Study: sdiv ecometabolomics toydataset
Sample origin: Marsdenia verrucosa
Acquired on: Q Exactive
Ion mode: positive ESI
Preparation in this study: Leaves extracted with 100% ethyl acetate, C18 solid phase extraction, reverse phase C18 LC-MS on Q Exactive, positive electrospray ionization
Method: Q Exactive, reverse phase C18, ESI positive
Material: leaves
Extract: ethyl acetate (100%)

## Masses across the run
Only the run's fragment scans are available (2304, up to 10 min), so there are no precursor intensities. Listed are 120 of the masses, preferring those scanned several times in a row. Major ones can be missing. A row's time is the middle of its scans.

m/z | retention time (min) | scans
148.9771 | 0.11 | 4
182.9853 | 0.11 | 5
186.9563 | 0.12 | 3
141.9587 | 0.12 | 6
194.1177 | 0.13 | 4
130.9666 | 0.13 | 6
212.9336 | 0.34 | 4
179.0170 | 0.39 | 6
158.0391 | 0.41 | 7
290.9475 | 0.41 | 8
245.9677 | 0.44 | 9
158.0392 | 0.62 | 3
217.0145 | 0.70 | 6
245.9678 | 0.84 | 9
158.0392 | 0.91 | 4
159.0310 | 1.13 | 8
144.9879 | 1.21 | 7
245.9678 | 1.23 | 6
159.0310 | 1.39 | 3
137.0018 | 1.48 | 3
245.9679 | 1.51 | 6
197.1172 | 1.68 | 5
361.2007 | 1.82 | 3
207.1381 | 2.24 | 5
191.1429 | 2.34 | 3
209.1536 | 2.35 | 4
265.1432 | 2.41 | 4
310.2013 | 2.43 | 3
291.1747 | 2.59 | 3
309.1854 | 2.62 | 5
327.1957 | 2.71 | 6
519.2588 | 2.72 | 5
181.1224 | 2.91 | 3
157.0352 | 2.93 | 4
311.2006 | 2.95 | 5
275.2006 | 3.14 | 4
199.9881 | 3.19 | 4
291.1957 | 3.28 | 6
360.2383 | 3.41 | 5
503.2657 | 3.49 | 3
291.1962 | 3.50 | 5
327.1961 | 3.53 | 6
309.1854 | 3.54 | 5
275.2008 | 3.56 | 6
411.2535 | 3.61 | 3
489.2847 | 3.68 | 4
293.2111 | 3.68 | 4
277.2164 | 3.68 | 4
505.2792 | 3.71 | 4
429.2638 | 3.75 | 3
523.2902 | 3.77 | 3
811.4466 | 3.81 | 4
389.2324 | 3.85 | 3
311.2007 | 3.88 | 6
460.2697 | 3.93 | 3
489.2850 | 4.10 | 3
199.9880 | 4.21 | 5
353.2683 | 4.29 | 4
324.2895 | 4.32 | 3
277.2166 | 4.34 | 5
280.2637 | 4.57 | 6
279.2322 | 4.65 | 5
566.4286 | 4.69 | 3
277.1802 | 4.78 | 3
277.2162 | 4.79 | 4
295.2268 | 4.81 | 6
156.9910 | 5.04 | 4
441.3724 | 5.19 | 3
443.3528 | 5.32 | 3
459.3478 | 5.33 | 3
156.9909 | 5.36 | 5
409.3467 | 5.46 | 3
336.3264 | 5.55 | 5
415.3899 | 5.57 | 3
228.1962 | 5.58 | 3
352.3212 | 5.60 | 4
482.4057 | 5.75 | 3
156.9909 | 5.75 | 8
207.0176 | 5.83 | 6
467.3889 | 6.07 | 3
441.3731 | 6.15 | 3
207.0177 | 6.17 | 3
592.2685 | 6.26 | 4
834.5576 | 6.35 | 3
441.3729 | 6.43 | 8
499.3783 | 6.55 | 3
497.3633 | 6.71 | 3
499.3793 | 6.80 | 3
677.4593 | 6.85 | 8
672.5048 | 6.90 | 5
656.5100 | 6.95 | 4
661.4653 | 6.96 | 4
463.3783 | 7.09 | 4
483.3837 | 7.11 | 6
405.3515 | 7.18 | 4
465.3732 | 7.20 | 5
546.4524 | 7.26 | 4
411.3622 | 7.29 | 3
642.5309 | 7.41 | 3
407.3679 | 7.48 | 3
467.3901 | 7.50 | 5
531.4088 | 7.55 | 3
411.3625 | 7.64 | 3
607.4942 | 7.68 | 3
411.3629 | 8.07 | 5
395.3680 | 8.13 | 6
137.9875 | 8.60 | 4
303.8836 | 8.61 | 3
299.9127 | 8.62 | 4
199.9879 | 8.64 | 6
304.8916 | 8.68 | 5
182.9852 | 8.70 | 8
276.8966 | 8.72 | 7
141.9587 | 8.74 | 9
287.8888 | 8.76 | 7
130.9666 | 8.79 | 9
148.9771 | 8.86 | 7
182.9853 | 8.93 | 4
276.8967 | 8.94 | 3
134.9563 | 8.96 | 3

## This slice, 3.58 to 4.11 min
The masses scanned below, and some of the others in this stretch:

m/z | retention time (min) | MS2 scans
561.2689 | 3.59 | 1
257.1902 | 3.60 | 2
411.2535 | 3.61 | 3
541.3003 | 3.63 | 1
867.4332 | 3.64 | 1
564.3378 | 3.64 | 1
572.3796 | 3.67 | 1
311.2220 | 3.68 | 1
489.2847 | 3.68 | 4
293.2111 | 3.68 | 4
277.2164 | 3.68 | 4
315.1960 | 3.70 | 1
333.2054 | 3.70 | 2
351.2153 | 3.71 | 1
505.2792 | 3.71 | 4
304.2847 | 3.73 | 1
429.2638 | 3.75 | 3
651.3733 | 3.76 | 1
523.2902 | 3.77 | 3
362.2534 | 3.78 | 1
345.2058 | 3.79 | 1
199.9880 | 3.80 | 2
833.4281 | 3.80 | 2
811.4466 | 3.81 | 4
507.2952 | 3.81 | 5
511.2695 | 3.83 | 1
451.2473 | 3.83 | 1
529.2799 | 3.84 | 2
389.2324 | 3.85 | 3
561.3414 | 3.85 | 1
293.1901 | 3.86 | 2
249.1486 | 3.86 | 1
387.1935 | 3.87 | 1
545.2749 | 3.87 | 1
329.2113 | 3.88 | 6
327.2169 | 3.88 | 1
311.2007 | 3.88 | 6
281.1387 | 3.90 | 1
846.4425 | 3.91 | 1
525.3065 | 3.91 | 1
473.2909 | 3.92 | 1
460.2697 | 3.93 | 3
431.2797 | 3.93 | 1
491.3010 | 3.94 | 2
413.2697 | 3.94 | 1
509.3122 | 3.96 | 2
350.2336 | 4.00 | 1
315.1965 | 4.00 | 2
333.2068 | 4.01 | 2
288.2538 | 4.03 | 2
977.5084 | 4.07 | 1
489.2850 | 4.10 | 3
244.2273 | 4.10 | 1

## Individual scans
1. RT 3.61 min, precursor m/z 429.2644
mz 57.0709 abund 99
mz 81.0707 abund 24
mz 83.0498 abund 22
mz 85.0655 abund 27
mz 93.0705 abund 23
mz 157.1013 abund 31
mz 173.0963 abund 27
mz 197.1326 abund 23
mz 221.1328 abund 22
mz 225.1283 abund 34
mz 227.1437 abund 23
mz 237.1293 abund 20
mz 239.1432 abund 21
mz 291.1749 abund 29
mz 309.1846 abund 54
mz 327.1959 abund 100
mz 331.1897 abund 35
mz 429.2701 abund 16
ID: Best ion formula, uncertain: C26H37O5+. Estimated probability 0.67.
Peak formulas, by exact mass: 429.2701 = precursor; 327.1959 = C21H27O3+; 309.1846 = C21H25O2+; 239.1432 = C17H19O+; 237.1293 = C17H17O+; 227.1437 = C16H19O+; 225.1283 = C16H17O+; 221.1328 = C17H17+; 197.1326 = C15H17+; 173.0963 = C12H13O+; 157.1013 = C12H13+; 93.0705 = C7H9+; 85.0655 = C5H9O+; 83.0498 = C5H7O+; 81.0707 = C6H9+; 57.0709 = C4H9+

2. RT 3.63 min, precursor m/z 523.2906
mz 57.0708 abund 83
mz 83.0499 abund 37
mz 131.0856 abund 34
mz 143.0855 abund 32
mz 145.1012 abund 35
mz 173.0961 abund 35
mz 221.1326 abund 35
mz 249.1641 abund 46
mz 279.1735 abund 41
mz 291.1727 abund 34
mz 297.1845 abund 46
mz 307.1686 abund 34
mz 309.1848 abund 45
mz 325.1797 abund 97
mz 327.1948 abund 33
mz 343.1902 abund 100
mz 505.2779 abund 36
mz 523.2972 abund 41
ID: Best ion formula, uncertain: C28H43O9+. Estimated probability 0.82.
Peak formulas, by exact mass: 523.2972 = precursor; 343.1902 = C21H27O4+; 249.1641 = C19H21+; 221.1326 = C17H17+; 173.0961 = C12H13O+; 145.1012 = C11H13+; 143.0855 = C11H11+; 131.0856 = C10H11+; 83.0499 = C5H7O+; 57.0708 = C4H9+

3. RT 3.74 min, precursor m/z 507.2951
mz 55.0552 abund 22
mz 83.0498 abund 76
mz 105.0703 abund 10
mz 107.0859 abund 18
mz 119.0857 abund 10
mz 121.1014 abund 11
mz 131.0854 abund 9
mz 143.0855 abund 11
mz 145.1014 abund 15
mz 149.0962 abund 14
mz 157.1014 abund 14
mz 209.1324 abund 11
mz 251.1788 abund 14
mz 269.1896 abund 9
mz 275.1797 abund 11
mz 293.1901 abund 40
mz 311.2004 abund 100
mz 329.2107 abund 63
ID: C28H43O8+; most likely C28H42O8 as [M+H]+. No structure assigned. Estimated probability 0.96. Likely class: Steroids and steroid derivatives.
Peak formulas, by exact mass: 311.2004 = C21H27O2+; 275.1797 = C21H23+; 209.1324 = C16H17+; 157.1014 = C12H13+; 149.0962 = C10H13O+; 145.1014 = C11H13+; 143.0855 = C11H11+; 131.0854 = C10H11+; 119.0857 = C9H11+; 107.0859 = C8H11+; 105.0703 = C8H9+; 83.0498 = C5H7O+; 55.0552 = C4H7+

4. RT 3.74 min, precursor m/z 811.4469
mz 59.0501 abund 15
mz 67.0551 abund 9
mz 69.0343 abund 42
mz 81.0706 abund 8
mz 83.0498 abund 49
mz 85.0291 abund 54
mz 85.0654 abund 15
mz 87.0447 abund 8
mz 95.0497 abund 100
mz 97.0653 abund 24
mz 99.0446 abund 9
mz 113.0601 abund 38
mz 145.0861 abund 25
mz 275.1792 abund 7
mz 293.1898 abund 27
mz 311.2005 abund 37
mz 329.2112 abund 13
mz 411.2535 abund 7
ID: The ion is C42H67O15+. Estimated probability 0.94. Likely class: Steroids and steroid derivatives.
Peak formulas, by exact mass: 411.2535 = C26H35O4+; 329.2112 = C21H29O3+; 311.2005 = C21H27O2+; 293.1898 = C21H25O+; 275.1792 = C21H23+; 145.0861 = C7H13O3+; 113.0601 = C6H9O2+; 99.0446 = C5H7O2+; 97.0653 = C6H9O+; 95.0497 = C6H7O+; 87.0447 = C4H7O2+; 85.0654 = C5H9O+; 85.0291 = C4H5O2+; 83.0498 = C5H7O+; 81.0706 = C6H9+; 69.0343 = C4H5O+; 67.0551 = C5H7+; 59.0501 = C3H7O+

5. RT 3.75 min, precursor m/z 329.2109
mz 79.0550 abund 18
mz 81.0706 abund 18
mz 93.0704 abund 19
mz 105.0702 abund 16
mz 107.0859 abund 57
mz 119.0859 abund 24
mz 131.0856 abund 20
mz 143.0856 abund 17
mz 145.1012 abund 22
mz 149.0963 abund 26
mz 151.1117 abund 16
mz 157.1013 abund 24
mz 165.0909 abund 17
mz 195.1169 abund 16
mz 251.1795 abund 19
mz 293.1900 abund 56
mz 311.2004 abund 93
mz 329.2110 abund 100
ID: Level 3: related to the [M+H-H2O]+ ion of Iloprost, CC#CCC(C)C(O)C=CC1C(O)CC2CC(=CCCCC(=O)O)CC21, with -CH2 (-14.0157 Da). Ion formula C21H29O3+. Treat the relationship as a lead only.
Peak formulas, by exact mass: 329.2110 = precursor; 311.2004 = C21H27O2+ loss of H2O; 293.1900 = C21H25O+ loss of 2 H2O; 251.1795 = C19H23+ loss of C2H6O3; 195.1169 = C15H15+; 165.0909 = C10H13O2+; 157.1013 = C12H13+; 149.0963 = C10H13O+; 145.1012 = C11H13+; 143.0856 = C11H11+; 131.0856 = C10H11+; 119.0859 = C9H11+; 107.0859 = C8H11+; 105.0702 = C8H9+; 93.0704 = C7H9+; 81.0706 = C6H9+; 79.0550 = C6H7+

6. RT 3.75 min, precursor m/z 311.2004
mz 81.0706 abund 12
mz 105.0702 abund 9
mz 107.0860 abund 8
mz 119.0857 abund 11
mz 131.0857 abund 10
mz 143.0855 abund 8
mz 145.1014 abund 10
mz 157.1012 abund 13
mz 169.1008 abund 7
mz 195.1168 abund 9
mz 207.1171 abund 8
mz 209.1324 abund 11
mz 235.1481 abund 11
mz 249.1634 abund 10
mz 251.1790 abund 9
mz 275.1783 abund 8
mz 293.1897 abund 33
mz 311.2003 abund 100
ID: The ion is C21H27O2+. Estimated probability 1.00.
Peak formulas, by exact mass: 311.2003 = precursor; 293.1897 = C21H25O+ loss of H2O; 235.1481 = C18H19+ loss of C3H8O2; 209.1324 = C16H17+; 207.1171 = C16H15+; 195.1168 = C15H15+; 169.1008 = C13H13+; 157.1012 = C12H13+; 145.1014 = C11H13+; 143.0855 = C11H11+; 131.0857 = C10H11+; 119.0857 = C9H11+; 107.0860 = C8H11+; 105.0702 = C8H9+; 81.0706 = C6H9+

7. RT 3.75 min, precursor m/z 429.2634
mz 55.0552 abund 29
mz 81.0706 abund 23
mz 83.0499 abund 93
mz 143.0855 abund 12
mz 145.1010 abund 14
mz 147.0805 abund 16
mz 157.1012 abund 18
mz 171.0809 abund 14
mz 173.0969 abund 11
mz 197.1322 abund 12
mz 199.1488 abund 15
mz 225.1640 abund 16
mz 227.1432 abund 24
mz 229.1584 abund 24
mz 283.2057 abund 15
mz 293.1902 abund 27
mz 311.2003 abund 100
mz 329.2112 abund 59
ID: The ion is C26H37O5+. Estimated probability 1.00.
Peak formulas, by exact mass: 329.2112 = C21H29O3+; 311.2003 = C21H27O2+; 293.1902 = C21H25O+; 283.2057 = C20H27O+; 227.1432 = C16H19O+; 225.1640 = C17H21+; 199.1488 = C15H19+; 197.1322 = C15H17+; 173.0969 = C12H13O+; 171.0809 = C12H11O+; 157.1012 = C12H13+; 147.0805 = C10H11O+; 145.1010 = C11H13+; 143.0855 = C11H11+; 83.0499 = C5H7O+; 81.0706 = C6H9+; 55.0552 = C4H7+

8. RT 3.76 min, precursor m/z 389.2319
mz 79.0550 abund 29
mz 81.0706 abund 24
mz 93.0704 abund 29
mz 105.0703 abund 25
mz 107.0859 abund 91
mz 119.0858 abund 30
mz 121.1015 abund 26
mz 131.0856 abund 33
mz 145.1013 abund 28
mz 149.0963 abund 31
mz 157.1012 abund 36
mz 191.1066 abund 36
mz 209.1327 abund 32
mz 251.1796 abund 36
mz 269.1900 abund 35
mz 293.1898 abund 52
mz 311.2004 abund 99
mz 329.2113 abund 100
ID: C23H33O5+; most likely C23H32O5 as [M+H]+. No structure assigned. Estimated probability 0.82. Likely class: Steroids and steroid derivatives.
Ranked candidates for C23H32O5 [M+H]+: CC(=O)OC1CCC2(C)C(CC(=O)C3C4CCC(C(C)=O)C4(C)CC(=O)C32)C1 (in silico) 0.07; CC(=O)OC1CCC2(C)C(C1)C(=O)C=C1C2CCC2(C)C(C(C)=O)CCC12O 0.06; none of these 0.87
Peak formulas, by exact mass: 329.2113 = C21H29O3+ loss of C2H4O2; 311.2004 = C21H27O2+ loss of C2H6O3; 293.1898 = C21H25O+; 269.1900 = C19H25O+; 251.1796 = C19H23+; 209.1327 = C16H17+; 191.1066 = C12H15O2+; 157.1012 = C12H13+; 149.0963 = C10H13O+; 145.1013 = C11H13+; 131.0856 = C10H11+; 119.0858 = C9H11+; 107.0859 = C8H11+; 105.0703 = C8H9+; 93.0704 = C7H9+; 81.0706 = C6H9+; 79.0550 = C6H7+

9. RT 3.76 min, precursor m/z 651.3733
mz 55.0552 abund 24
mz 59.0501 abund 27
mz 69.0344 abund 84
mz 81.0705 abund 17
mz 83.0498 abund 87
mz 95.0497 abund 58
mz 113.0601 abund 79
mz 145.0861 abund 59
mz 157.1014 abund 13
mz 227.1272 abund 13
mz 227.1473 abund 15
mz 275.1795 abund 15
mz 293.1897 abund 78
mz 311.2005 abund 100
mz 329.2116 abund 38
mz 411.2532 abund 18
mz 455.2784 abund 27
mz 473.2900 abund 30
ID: C35H55O11+; most likely C35H54O11 as [M+H]+. No structure assigned. Estimated probability 0.76. Likely class: Steroids and steroid derivatives.
Peak formulas, by exact mass: 473.2900 = C28H41O6+; 411.2532 = C26H35O4+; 329.2116 = C21H29O3+; 311.2005 = C21H27O2+; 293.1897 = C21H25O+; 275.1795 = C21H23+; 157.1014 = C12H13+; 145.0861 = C7H13O3+; 113.0601 = C6H9O2+; 95.0497 = C6H7O+; 83.0498 = C5H7O+; 81.0705 = C6H9+; 69.0344 = C4H5O+; 59.0501 = C3H7O+; 55.0552 = C4H7+

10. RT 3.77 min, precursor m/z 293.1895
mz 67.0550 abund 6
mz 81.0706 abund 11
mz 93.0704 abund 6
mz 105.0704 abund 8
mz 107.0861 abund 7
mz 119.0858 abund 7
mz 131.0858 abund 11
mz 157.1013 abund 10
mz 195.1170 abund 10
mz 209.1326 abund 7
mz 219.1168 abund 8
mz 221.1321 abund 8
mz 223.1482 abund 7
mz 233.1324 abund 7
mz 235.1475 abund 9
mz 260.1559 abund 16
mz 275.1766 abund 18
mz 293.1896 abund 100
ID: The ion is C21H25O+. Estimated probability 0.91.
Peak formulas, by exact mass: 293.1896 = precursor; 260.1559 = C20H20+•; 233.1324 = C18H17+ loss of C3H8O; 223.1482 = C17H19+ loss of C4H6O; 219.1168 = C17H15+ loss of C4H10O; 209.1326 = C16H17+ loss of C5H8O; 195.1170 = C15H15+ loss of C6H10O; 157.1013 = C12H13+; 131.0858 = C10H11+; 119.0858 = C9H11+; 107.0861 = C8H11+; 105.0704 = C8H9+; 93.0704 = C7H9+; 81.0706 = C6H9+; 67.0550 = C5H7+

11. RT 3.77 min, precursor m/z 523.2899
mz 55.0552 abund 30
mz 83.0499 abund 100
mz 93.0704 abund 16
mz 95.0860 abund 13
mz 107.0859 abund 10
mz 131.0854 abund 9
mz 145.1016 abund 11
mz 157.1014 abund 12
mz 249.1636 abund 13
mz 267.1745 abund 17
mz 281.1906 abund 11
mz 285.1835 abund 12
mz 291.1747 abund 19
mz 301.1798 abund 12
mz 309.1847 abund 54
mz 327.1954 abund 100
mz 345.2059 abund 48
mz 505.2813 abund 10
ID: The ion is C28H43O9+. Estimated probability 0.99. Likely class: Steroids and steroid derivatives.
Peak formulas, by exact mass: 505.2813 = C28H41O8+ loss of H2O; 345.2059 = C21H29O4+; 327.1954 = C21H27O3+; 301.1798 = C19H25O3+; 281.1906 = C20H25O+; 267.1745 = C19H23O+; 249.1636 = C19H21+; 157.1014 = C12H13+; 145.1016 = C11H13+; 131.0854 = C10H11+; 107.0859 = C8H11+; 95.0860 = C7H11+; 93.0704 = C7H9+; 83.0499 = C5H7O+; 55.0552 = C4H7+

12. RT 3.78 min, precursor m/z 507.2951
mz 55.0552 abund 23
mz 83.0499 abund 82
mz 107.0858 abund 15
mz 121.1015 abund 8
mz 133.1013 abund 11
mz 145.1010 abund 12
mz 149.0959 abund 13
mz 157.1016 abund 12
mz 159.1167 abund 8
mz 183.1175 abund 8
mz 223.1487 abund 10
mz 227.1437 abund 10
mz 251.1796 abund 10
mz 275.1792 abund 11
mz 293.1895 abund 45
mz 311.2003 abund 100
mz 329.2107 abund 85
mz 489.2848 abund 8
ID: C28H43O8+; most likely C28H42O8 as [M+H]+. No structure assigned. Estimated probability 0.96.
Peak formulas, by exact mass: 489.2848 = C28H41O7+ loss of H2O; 311.2003 = C21H27O2+; 275.1792 = C21H23+; 251.1796 = C19H23+; 227.1437 = C16H19O+; 223.1487 = C17H19+; 183.1175 = C14H15+; 159.1167 = C12H15+; 157.1016 = C12H13+; 149.0959 = C10H13O+; 145.1010 = C11H13+; 107.0858 = C8H11+; 83.0499 = C5H7O+; 55.0552 = C4H7+

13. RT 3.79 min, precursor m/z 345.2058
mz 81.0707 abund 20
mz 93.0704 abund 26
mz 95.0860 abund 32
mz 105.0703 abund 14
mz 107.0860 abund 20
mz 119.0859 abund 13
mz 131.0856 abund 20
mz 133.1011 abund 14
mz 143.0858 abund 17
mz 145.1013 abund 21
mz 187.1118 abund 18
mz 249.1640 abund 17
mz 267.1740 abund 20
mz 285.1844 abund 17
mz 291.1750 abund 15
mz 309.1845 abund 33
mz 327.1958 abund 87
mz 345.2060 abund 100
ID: The ion is C21H29O4+. Estimated probability 0.99.
Peak formulas, by exact mass: 345.2060 = precursor; 327.1958 = C21H27O3+ loss of H2O; 291.1750 = C21H23O+ loss of 3 H2O; 249.1640 = C19H21+; 187.1118 = C13H15O+; 145.1013 = C11H13+; 143.0858 = C11H11+; 131.0856 = C10H11+; 119.0859 = C9H11+; 107.0860 = C8H11+; 105.0703 = C8H9+; 95.0860 = C7H11+; 93.0704 = C7H9+; 81.0707 = C6H9+

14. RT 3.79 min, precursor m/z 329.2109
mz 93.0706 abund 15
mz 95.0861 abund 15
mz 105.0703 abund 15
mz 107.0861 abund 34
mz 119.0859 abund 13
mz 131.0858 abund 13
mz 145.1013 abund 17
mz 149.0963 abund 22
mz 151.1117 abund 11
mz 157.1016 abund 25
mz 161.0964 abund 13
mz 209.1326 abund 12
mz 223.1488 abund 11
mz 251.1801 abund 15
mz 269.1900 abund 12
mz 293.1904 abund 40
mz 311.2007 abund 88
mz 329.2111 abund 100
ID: The ion is C21H29O3+. Estimated probability 1.00.
Peak formulas, by exact mass: 329.2111 = precursor; 311.2007 = C21H27O2+ loss of H2O; 293.1904 = C21H25O+ loss of 2 H2O; 269.1900 = C19H25O+ loss of C2H4O2; 251.1801 = C19H23+ loss of C2H6O3; 223.1488 = C17H19+; 209.1326 = C16H17+; 161.0964 = C11H13O+; 157.1016 = C12H13+; 151.1117 = C10H15O+; 149.0963 = C10H13O+; 145.1013 = C11H13+; 131.0858 = C10H11+; 119.0859 = C9H11+; 107.0861 = C8H11+; 105.0703 = C8H9+; 95.0861 = C7H11+; 93.0706 = C7H9+

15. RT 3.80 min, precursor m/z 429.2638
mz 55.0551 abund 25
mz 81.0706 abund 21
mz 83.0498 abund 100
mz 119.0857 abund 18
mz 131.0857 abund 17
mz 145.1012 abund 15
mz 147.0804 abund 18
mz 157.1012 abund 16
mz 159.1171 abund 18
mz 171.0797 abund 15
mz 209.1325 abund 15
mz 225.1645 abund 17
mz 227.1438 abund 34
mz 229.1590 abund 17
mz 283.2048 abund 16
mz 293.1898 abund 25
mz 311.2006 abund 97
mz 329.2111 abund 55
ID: The ion is C26H37O5+. Estimated probability 1.00.
Peak formulas, by exact mass: 329.2111 = C21H29O3+; 311.2006 = C21H27O2+; 293.1898 = C21H25O+; 229.1590 = C16H21O+; 227.1438 = C16H19O+; 225.1645 = C17H21+; 209.1325 = C16H17+; 159.1171 = C12H15+; 157.1012 = C12H13+; 147.0804 = C10H11O+; 145.1012 = C11H13+; 131.0857 = C10H11+; 119.0857 = C9H11+; 83.0498 = C5H7O+; 81.0706 = C6H9+; 55.0551 = C4H7+

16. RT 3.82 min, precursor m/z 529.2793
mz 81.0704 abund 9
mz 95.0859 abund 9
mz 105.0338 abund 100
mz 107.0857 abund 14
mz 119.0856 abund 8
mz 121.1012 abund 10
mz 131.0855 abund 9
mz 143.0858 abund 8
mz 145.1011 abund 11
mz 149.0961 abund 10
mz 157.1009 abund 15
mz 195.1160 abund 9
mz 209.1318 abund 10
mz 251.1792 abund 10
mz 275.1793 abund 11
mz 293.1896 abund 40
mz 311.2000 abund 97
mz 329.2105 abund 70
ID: C30H41O8+; most likely C30H40O8 as [M+H]+. No structure assigned.

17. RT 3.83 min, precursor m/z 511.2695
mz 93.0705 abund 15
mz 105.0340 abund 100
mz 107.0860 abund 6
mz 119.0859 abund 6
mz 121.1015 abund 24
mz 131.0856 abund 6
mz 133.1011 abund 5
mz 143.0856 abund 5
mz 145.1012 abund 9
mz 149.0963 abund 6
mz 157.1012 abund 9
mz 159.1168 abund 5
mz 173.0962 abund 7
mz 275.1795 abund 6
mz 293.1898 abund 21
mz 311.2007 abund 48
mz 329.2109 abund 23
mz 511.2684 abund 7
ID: Appears at about the same time as scan 16, and together they fit one molecule, C30H40O8, as [M+H]+ there and [M+H-H2O]+ here. So this ion is probably C30H39O7+.
Ranked candidates for C30H38O7 [M+H]+: 11alpha-o-benzoyl-12beta-o-acetyltenacigenin b, CC(=O)OC1C(OC(=O)c2ccccc2)C2C3(C)CCC(O)CC3CCC23OC32CCC(C(C)=O)C12C 0.45; CC(=O)OC1C2C(CC=C3CC(O)CCC32C)C2(O)CCC(C(C)=O)C2(C)C1OC(=O)c1ccccc1 (in silico) 0.04; none of these 0.51
Peak formulas, by exact mass: 511.2684 = precursor; 329.2109 = C21H29O3+; 311.2007 = C21H27O2+; 293.1898 = C21H25O+; 275.1795 = C21H23+; 173.0962 = C12H13O+; 159.1168 = C12H15+; 157.1012 = C12H13+; 149.0963 = C10H13O+; 145.1012 = C11H13+; 143.0856 = C11H11+; 131.0856 = C10H11+; 119.0859 = C9H11+; 107.0860 = C8H11+; 105.0340 = C7H5O+; 93.0705 = C7H9+

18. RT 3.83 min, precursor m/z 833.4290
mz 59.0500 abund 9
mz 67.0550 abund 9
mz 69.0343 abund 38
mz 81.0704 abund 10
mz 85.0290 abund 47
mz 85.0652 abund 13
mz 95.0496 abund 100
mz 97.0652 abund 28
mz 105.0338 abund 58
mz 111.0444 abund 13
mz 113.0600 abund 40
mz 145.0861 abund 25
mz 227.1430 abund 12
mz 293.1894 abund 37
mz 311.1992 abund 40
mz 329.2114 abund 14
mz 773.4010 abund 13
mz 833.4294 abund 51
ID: Best ion formula, uncertain: C42H66NaO15+. Estimated probability 0.58.
Peak formulas, by exact mass: 833.4294 = precursor; 311.1992 = C19H28NaO2+; 293.1894 = C19H26NaO+; 227.1430 = C16H19O+; 145.0861 = C7H13O3+; 113.0600 = C6H9O2+; 111.0444 = C6H7O2+; 105.0338 = C7H5O+; 97.0652 = C6H9O+; 95.0496 = C6H7O+; 85.0652 = C5H9O+; 85.0290 = C4H5O2+; 81.0704 = C6H9+; 69.0343 = C4H5O+; 67.0550 = C5H7+; 59.0500 = C3H7O+

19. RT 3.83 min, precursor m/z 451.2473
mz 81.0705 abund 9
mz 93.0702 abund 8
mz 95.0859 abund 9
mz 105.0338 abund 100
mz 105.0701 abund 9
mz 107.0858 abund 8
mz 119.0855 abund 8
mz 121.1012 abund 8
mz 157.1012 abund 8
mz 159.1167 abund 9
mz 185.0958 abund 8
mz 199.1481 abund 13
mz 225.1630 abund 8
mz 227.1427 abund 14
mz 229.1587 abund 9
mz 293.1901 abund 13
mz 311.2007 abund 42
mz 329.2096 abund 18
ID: C28H35O5+; most likely C28H34O5 as [M+H]+. No structure assigned. Estimated probability 0.77.
Ranked candidates for C28H34O5 [M+H]+: CC12CCC(=O)C=C1CCC1C2CCC2(C)C1CC(OC(=O)c1ccccc1)C2C(=O)CO 0.04; CC(=O)OC1C(=O)C=CC2(C)C1CCC1C2CCC2(C)C(OC(=O)c3ccccc3)CCC12 0.04; CC(=O)OC1CCC2C3C(=O)C=C4CC(OC(=O)c5ccccc5)CCC4(C)C3CCC12C 0.04; CC12CCC(=O)CC1CCC1C2=CCC2(C)C1CCC2(OC(=O)c1ccccc1)C(=O)CO 0.03; none of these 0.85
Peak formulas, by exact mass: 311.2007 = C21H27O2+; 293.1901 = C21H25O+; 229.1587 = C16H21O+; 199.1481 = C15H19+; 185.0958 = C13H13O+; 159.1167 = C12H15+; 157.1012 = C12H13+; 119.0855 = C9H11+; 107.0858 = C8H11+; 105.0701 = C8H9+; 105.0338 = C7H5O+; 95.0859 = C7H11+; 93.0702 = C7H9+; 81.0705 = C6H9+

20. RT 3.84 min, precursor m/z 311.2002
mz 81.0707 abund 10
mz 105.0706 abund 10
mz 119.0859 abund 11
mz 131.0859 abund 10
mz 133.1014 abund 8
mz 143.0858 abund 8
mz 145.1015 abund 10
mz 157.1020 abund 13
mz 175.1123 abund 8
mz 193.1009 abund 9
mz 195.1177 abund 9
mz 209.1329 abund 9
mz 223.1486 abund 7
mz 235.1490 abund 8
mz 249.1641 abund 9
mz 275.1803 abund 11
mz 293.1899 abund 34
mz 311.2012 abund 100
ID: The ion is C21H27O2+. Estimated probability 1.00.
Peak formulas, by exact mass: 311.2012 = precursor; 293.1899 = C21H25O+ loss of H2O; 275.1803 = C21H23+ loss of 2 H2O; 249.1641 = C19H21+ loss of C2H6O2; 235.1490 = C18H19+ loss of C3H8O2; 223.1486 = C17H19+ loss of C4H8O2; 209.1329 = C16H17+; 195.1177 = C15H15+; 193.1009 = C15H13+; 175.1123 = C12H15O+; 157.1020 = C12H13+; 145.1015 = C11H13+; 143.0858 = C11H11+; 131.0859 = C10H11+; 119.0859 = C9H11+; 105.0706 = C8H9+; 81.0707 = C6H9+

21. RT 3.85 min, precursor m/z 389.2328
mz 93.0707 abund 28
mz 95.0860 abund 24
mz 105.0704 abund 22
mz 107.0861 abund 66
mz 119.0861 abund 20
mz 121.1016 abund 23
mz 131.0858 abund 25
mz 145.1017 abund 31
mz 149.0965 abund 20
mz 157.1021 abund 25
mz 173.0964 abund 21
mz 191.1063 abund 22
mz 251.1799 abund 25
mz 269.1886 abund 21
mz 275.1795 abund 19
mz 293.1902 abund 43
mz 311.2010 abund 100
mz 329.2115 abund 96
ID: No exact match. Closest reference: Blinin, CC(=O)OCC12CCC(C)C(C)(CCC3=CC(=O)OC3)C1CC(O)C=C2CO ([M+H-H2O]+ 375.2166), shifted by +14.0157 (+CH2). That gives C23H33O5+. Treat the relationship as a lead only.
Peak formulas, by exact mass: 329.2115 = C21H29O3+ loss of C2H4O2; 311.2010 = C21H27O2+ loss of C2H6O3; 293.1902 = C21H25O+; 251.1799 = C19H23+; 157.1021 = C12H13+; 149.0965 = C10H13O+; 145.1017 = C11H13+; 131.0858 = C10H11+; 119.0861 = C9H11+; 107.0861 = C8H11+; 105.0704 = C8H9+; 95.0860 = C7H11+; 93.0707 = C7H9+

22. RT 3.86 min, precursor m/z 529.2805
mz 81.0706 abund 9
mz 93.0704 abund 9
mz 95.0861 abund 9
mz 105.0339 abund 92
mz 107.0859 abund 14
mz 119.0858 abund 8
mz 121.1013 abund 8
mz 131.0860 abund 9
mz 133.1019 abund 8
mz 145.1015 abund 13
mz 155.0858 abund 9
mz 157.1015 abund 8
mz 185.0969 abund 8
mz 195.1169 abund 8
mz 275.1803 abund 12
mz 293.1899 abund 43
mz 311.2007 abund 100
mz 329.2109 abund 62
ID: C30H41O8+; most likely C30H40O8 as [M+H]+. No structure assigned. Estimated probability 0.96. Likely class: Steroids and steroid derivatives.
Peak formulas, by exact mass: 329.2109 = C21H29O3+; 311.2007 = C21H27O2+; 293.1899 = C21H25O+; 275.1803 = C21H23+; 195.1169 = C15H15+; 185.0969 = C13H13O+; 157.1015 = C12H13+; 155.0858 = C12H11+; 145.1015 = C11H13+; 131.0860 = C10H11+; 119.0858 = C9H11+; 107.0859 = C8H11+; 105.0339 = C7H5O+; 95.0861 = C7H11+; 93.0704 = C7H9+; 81.0706 = C6H9+

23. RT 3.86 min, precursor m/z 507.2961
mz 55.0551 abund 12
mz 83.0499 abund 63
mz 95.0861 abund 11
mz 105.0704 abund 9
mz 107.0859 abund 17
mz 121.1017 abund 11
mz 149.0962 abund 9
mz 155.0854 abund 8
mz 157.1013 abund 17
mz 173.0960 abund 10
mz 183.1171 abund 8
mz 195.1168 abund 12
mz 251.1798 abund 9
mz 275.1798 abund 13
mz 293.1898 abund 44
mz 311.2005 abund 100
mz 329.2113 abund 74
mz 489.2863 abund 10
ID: C28H43O8+; most likely C28H42O8 as [M+H]+. No structure assigned. Estimated probability 0.96. Likely class: Steroids and steroid derivatives.
Peak formulas, by exact mass: 489.2863 = C28H41O7+ loss of H2O; 329.2113 = C21H29O3+; 311.2005 = C21H27O2+; 275.1798 = C21H23+; 251.1798 = C19H23+; 195.1168 = C15H15+; 183.1171 = C14H15+; 173.0960 = C12H13O+; 157.1013 = C12H13+; 155.0854 = C12H11+; 149.0962 = C10H13O+; 107.0859 = C8H11+; 105.0704 = C8H9+; 95.0861 = C7H11+; 83.0499 = C5H7O+; 55.0551 = C4H7+

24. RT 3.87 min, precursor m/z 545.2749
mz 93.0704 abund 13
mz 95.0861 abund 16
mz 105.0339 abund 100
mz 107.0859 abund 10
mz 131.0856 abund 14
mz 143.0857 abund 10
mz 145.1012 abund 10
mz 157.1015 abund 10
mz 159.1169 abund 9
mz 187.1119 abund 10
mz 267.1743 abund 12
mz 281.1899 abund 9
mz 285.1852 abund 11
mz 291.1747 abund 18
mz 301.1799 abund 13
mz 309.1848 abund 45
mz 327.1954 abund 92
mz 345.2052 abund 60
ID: C30H41O9+; most likely C30H40O9 as [M+H]+. No structure assigned. Estimated probability 0.88.
Peak formulas, by exact mass: 327.1954 = C21H27O3+; 309.1848 = C21H25O2+; 301.1799 = C19H25O3+; 291.1747 = C21H23O+; 285.1852 = C19H25O2+; 281.1899 = C20H25O+; 267.1743 = C19H23O+; 187.1119 = C13H15O+; 159.1169 = C12H15+; 157.1015 = C12H13+; 145.1012 = C11H13+; 143.0857 = C11H11+; 131.0856 = C10H11+; 107.0859 = C8H11+; 105.0339 = C7H5O+; 95.0861 = C7H11+; 93.0704 = C7H9+

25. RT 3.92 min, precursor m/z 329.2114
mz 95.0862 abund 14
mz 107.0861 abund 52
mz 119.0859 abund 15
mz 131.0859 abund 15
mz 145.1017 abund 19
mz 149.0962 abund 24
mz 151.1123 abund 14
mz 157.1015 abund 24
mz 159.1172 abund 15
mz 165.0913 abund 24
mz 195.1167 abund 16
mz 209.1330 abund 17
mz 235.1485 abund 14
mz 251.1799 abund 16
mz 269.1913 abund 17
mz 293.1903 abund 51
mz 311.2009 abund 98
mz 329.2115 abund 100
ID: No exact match. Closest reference: Iloprost, CC#CCC(C)C(O)C=CC1C(O)CC2CC(=CCCCC(=O)O)CC21 ([M+H-H2O]+ 343.2268), shifted by -14.0157 (-CH2). Ion formula C21H29O3+. The link is tentative.
Peak formulas, by exact mass: 329.2115 = precursor; 311.2009 = C21H27O2+ loss of H2O; 293.1903 = C21H25O+ loss of 2 H2O; 251.1799 = C19H23+ loss of C2H6O3; 209.1330 = C16H17+; 195.1167 = C15H15+; 165.0913 = C10H13O2+; 159.1172 = C12H15+; 157.1015 = C12H13+; 149.0962 = C10H13O+; 145.1017 = C11H13+; 131.0859 = C10H11+; 119.0859 = C9H11+; 107.0861 = C8H11+; 95.0862 = C7H11+

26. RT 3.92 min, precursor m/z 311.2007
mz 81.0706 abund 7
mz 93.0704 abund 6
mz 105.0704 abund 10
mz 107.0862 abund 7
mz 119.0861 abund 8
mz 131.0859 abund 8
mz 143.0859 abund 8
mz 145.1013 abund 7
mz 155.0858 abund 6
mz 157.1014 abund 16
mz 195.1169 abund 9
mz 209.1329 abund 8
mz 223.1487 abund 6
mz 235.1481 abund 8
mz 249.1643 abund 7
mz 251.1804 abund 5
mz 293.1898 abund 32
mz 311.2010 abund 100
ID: The ion is C21H27O2+. May be an in-source fragment. Estimated probability 1.00.
Peak formulas, by exact mass: 311.2010 = precursor; 293.1898 = C21H25O+ loss of H2O; 251.1804 = C19H23+ loss of C2H4O2; 249.1643 = C19H21+ loss of C2H6O2; 235.1481 = C18H19+ loss of C3H8O2; 223.1487 = C17H19+ loss of C4H8O2; 209.1329 = C16H17+; 195.1169 = C15H15+; 157.1014 = C12H13+; 155.0858 = C12H11+; 145.1013 = C11H13+; 143.0859 = C11H11+; 131.0859 = C10H11+; 119.0861 = C9H11+; 107.0862 = C8H11+; 105.0704 = C8H9+; 93.0704 = C7H9+; 81.0706 = C6H9+

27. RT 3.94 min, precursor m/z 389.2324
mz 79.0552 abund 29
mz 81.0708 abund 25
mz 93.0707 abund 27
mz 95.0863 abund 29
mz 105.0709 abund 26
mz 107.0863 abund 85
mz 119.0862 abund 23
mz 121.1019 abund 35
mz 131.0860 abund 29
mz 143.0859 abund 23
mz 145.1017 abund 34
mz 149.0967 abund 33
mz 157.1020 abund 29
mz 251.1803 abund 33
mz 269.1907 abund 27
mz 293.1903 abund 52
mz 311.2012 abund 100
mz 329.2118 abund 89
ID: C23H33O5+; most likely C23H32O5 as [M+H]+. No structure assigned. Estimated probability 0.82. Likely class: Steroids and steroid derivatives.
Ranked candidates for C23H32O5 [M+H]+: CC(=O)OC1CCC2(C)C(CC(=O)C3C4CCC(C(C)=O)C4(C)CC(=O)C32)C1 (in silico) 0.07; CC(=O)OC1CCC2(C)C(C1)C(=O)C=C1C2CCC2(C)C(C(C)=O)CCC12O 0.06; none of these 0.87
Peak formulas, by exact mass: 329.2118 = C21H29O3+ loss of C2H4O2; 311.2012 = C21H27O2+ loss of C2H6O3; 293.1903 = C21H25O+; 269.1907 = C19H25O+; 251.1803 = C19H23+; 157.1020 = C12H13+; 149.0967 = C10H13O+; 145.1017 = C11H13+; 143.0859 = C11H11+; 131.0860 = C10H11+; 119.0862 = C9H11+; 107.0863 = C8H11+; 105.0709 = C8H9+; 95.0863 = C7H11+; 93.0707 = C7H9+; 81.0708 = C6H9+; 79.0552 = C6H7+

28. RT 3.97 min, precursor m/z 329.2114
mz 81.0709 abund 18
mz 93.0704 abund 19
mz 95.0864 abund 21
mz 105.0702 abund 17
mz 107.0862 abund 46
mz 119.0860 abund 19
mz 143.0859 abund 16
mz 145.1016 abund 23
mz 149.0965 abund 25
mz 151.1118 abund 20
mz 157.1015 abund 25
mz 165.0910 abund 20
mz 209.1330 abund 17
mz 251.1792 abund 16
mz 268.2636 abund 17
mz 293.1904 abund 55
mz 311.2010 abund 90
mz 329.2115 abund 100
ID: The ion is C21H29O3+. May be an in-source fragment. Estimated probability 1.00.
Peak formulas, by exact mass: 329.2115 = precursor; 311.2010 = C21H27O2+ loss of H2O; 293.1904 = C21H25O+ loss of 2 H2O; 251.1792 = C19H23+ loss of C2H6O3; 209.1330 = C16H17+; 165.0910 = C10H13O2+; 157.1015 = C12H13+; 151.1118 = C10H15O+; 149.0965 = C10H13O+; 145.1016 = C11H13+; 143.0859 = C11H11+; 119.0860 = C9H11+; 107.0862 = C8H11+; 105.0702 = C8H9+; 95.0864 = C7H11+; 93.0704 = C7H9+; 81.0709 = C6H9+

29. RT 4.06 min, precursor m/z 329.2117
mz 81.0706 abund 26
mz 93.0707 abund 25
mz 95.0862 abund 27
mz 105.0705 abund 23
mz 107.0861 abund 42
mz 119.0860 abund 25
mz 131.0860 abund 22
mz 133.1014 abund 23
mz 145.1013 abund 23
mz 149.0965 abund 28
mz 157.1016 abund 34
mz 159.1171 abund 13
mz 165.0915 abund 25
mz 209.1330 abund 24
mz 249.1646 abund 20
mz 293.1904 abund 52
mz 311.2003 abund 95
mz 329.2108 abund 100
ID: The ion is C21H29O3+. Estimated probability 1.00.
Peak formulas, by exact mass: 329.2108 = precursor; 311.2003 = C21H27O2+ loss of H2O; 293.1904 = C21H25O+ loss of 2 H2O; 249.1646 = C19H21+; 209.1330 = C16H17+; 165.0915 = C10H13O2+; 159.1171 = C12H15+; 157.1016 = C12H13+; 149.0965 = C10H13O+; 145.1013 = C11H13+; 131.0860 = C10H11+; 119.0860 = C9H11+; 107.0861 = C8H11+; 105.0705 = C8H9+; 95.0862 = C7H11+; 93.0707 = C7H9+; 81.0706 = C6H9+

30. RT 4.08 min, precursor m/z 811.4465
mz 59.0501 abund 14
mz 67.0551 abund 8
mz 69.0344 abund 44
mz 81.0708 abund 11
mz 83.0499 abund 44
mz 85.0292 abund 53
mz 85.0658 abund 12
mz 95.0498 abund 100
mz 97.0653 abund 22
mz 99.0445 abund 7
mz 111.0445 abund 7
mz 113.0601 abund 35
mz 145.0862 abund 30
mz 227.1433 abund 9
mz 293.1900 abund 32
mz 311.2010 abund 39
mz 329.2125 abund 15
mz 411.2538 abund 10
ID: C42H67O15+; most likely C42H66O15 as [M+H]+. No structure assigned. Estimated probability 0.83. Likely class: Steroids and steroid derivatives.
Peak formulas, by exact mass: 411.2538 = C26H35O4+; 329.2125 = C21H29O3+; 311.2010 = C21H27O2+; 293.1900 = C21H25O+; 227.1433 = C16H19O+; 145.0862 = C7H13O3+; 113.0601 = C6H9O2+; 111.0445 = C6H7O2+; 99.0445 = C5H7O2+; 97.0653 = C6H9O+; 95.0498 = C6H7O+; 85.0658 = C5H9O+; 85.0292 = C4H5O2+; 83.0499 = C5H7O+; 81.0708 = C6H9+; 69.0344 = C4H5O+; 67.0551 = C5H7+; 59.0501 = C3H7O+

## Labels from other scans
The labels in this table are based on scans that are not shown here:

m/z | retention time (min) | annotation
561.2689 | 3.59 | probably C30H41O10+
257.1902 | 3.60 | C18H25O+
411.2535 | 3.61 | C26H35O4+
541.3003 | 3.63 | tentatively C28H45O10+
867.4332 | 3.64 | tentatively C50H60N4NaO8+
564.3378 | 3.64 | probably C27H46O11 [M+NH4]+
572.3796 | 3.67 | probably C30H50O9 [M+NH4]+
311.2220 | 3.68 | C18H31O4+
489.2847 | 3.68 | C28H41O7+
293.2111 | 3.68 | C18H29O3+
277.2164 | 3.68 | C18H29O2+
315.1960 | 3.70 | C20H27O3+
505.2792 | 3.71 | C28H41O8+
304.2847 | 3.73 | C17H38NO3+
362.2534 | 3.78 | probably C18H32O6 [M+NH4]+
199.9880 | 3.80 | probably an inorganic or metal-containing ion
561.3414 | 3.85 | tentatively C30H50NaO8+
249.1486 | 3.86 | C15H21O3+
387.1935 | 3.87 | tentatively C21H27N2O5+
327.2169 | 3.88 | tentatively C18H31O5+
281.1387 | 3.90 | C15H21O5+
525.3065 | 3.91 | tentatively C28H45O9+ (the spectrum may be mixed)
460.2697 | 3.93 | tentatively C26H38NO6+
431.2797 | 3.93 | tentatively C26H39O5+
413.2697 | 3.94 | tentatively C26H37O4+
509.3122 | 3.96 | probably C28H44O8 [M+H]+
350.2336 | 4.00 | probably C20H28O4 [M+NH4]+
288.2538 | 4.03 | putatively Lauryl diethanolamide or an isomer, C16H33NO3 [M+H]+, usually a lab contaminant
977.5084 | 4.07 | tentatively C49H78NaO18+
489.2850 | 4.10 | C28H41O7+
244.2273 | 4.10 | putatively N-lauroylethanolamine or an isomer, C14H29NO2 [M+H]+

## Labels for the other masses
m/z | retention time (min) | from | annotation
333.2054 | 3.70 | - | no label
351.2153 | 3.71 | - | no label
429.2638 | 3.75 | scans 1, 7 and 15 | tentatively C26H37O5+
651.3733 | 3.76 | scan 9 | probably C35H54O11 [M+H]+
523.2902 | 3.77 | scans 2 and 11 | tentatively C28H43O9+
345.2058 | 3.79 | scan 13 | C21H29O4+
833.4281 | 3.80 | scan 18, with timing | probably [M+Na]+ of the molecule that gives 811.4466 (C42H66O15)
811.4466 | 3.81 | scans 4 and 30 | probably C42H66O15 [M+H]+
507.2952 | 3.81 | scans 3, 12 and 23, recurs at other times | probably C28H42O8 [M+H]+ (perhaps background, or a peak's tail)
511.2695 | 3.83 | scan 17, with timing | probably [M+H-H2O]+ of the molecule that gives 529.2799 (C30H40O8)
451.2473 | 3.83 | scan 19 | probably C28H34O5 [M+H]+
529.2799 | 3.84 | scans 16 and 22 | probably C30H40O8 [M+H]+
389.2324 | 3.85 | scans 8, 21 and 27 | probably C23H32O5 [M+H]+
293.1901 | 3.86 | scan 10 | C21H25O+
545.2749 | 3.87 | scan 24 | probably C30H40O9 [M+H]+
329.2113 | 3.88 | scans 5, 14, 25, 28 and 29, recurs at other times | C21H29O3+ (perhaps background, or a peak's tail)
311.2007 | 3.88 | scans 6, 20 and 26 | C21H27O2+
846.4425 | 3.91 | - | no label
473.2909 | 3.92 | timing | probably [M+H-2H2O]+ of the molecule that gives 509.3122 (C28H44O8)
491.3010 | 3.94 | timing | probably [M+H-H2O]+ of the molecule that gives 509.3122 (C28H44O8)
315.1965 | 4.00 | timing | probably [M+H-H2O]+ of the molecule that gives 350.2336 (C20H28O4)
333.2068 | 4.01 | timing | probably [M+H]+ of the molecule that gives 350.2336 (C20H28O4)

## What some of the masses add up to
- At 3.81 min, 2 masses probably come from one molecule, C42H66O15: 811.4466 [M+H]+ and 833.4281 [M+Na]+.
- At 3.84 min, 2 masses probably come from one molecule, C30H40O8: 529.2799 [M+H]+ and 511.2695 [M+H-H2O]+.
- At 3.96 min, 3 masses probably come from one molecule, C28H44O8: 509.3122 [M+H]+, 491.3010 [M+H-H2O]+ and 473.2909 [M+H-2H2O]+.
- At 4.00 min, 3 masses probably come from one molecule, C20H28O4: 350.2336 [M+NH4]+, 333.2068 [M+H]+ and 315.1965 [M+H-H2O]+.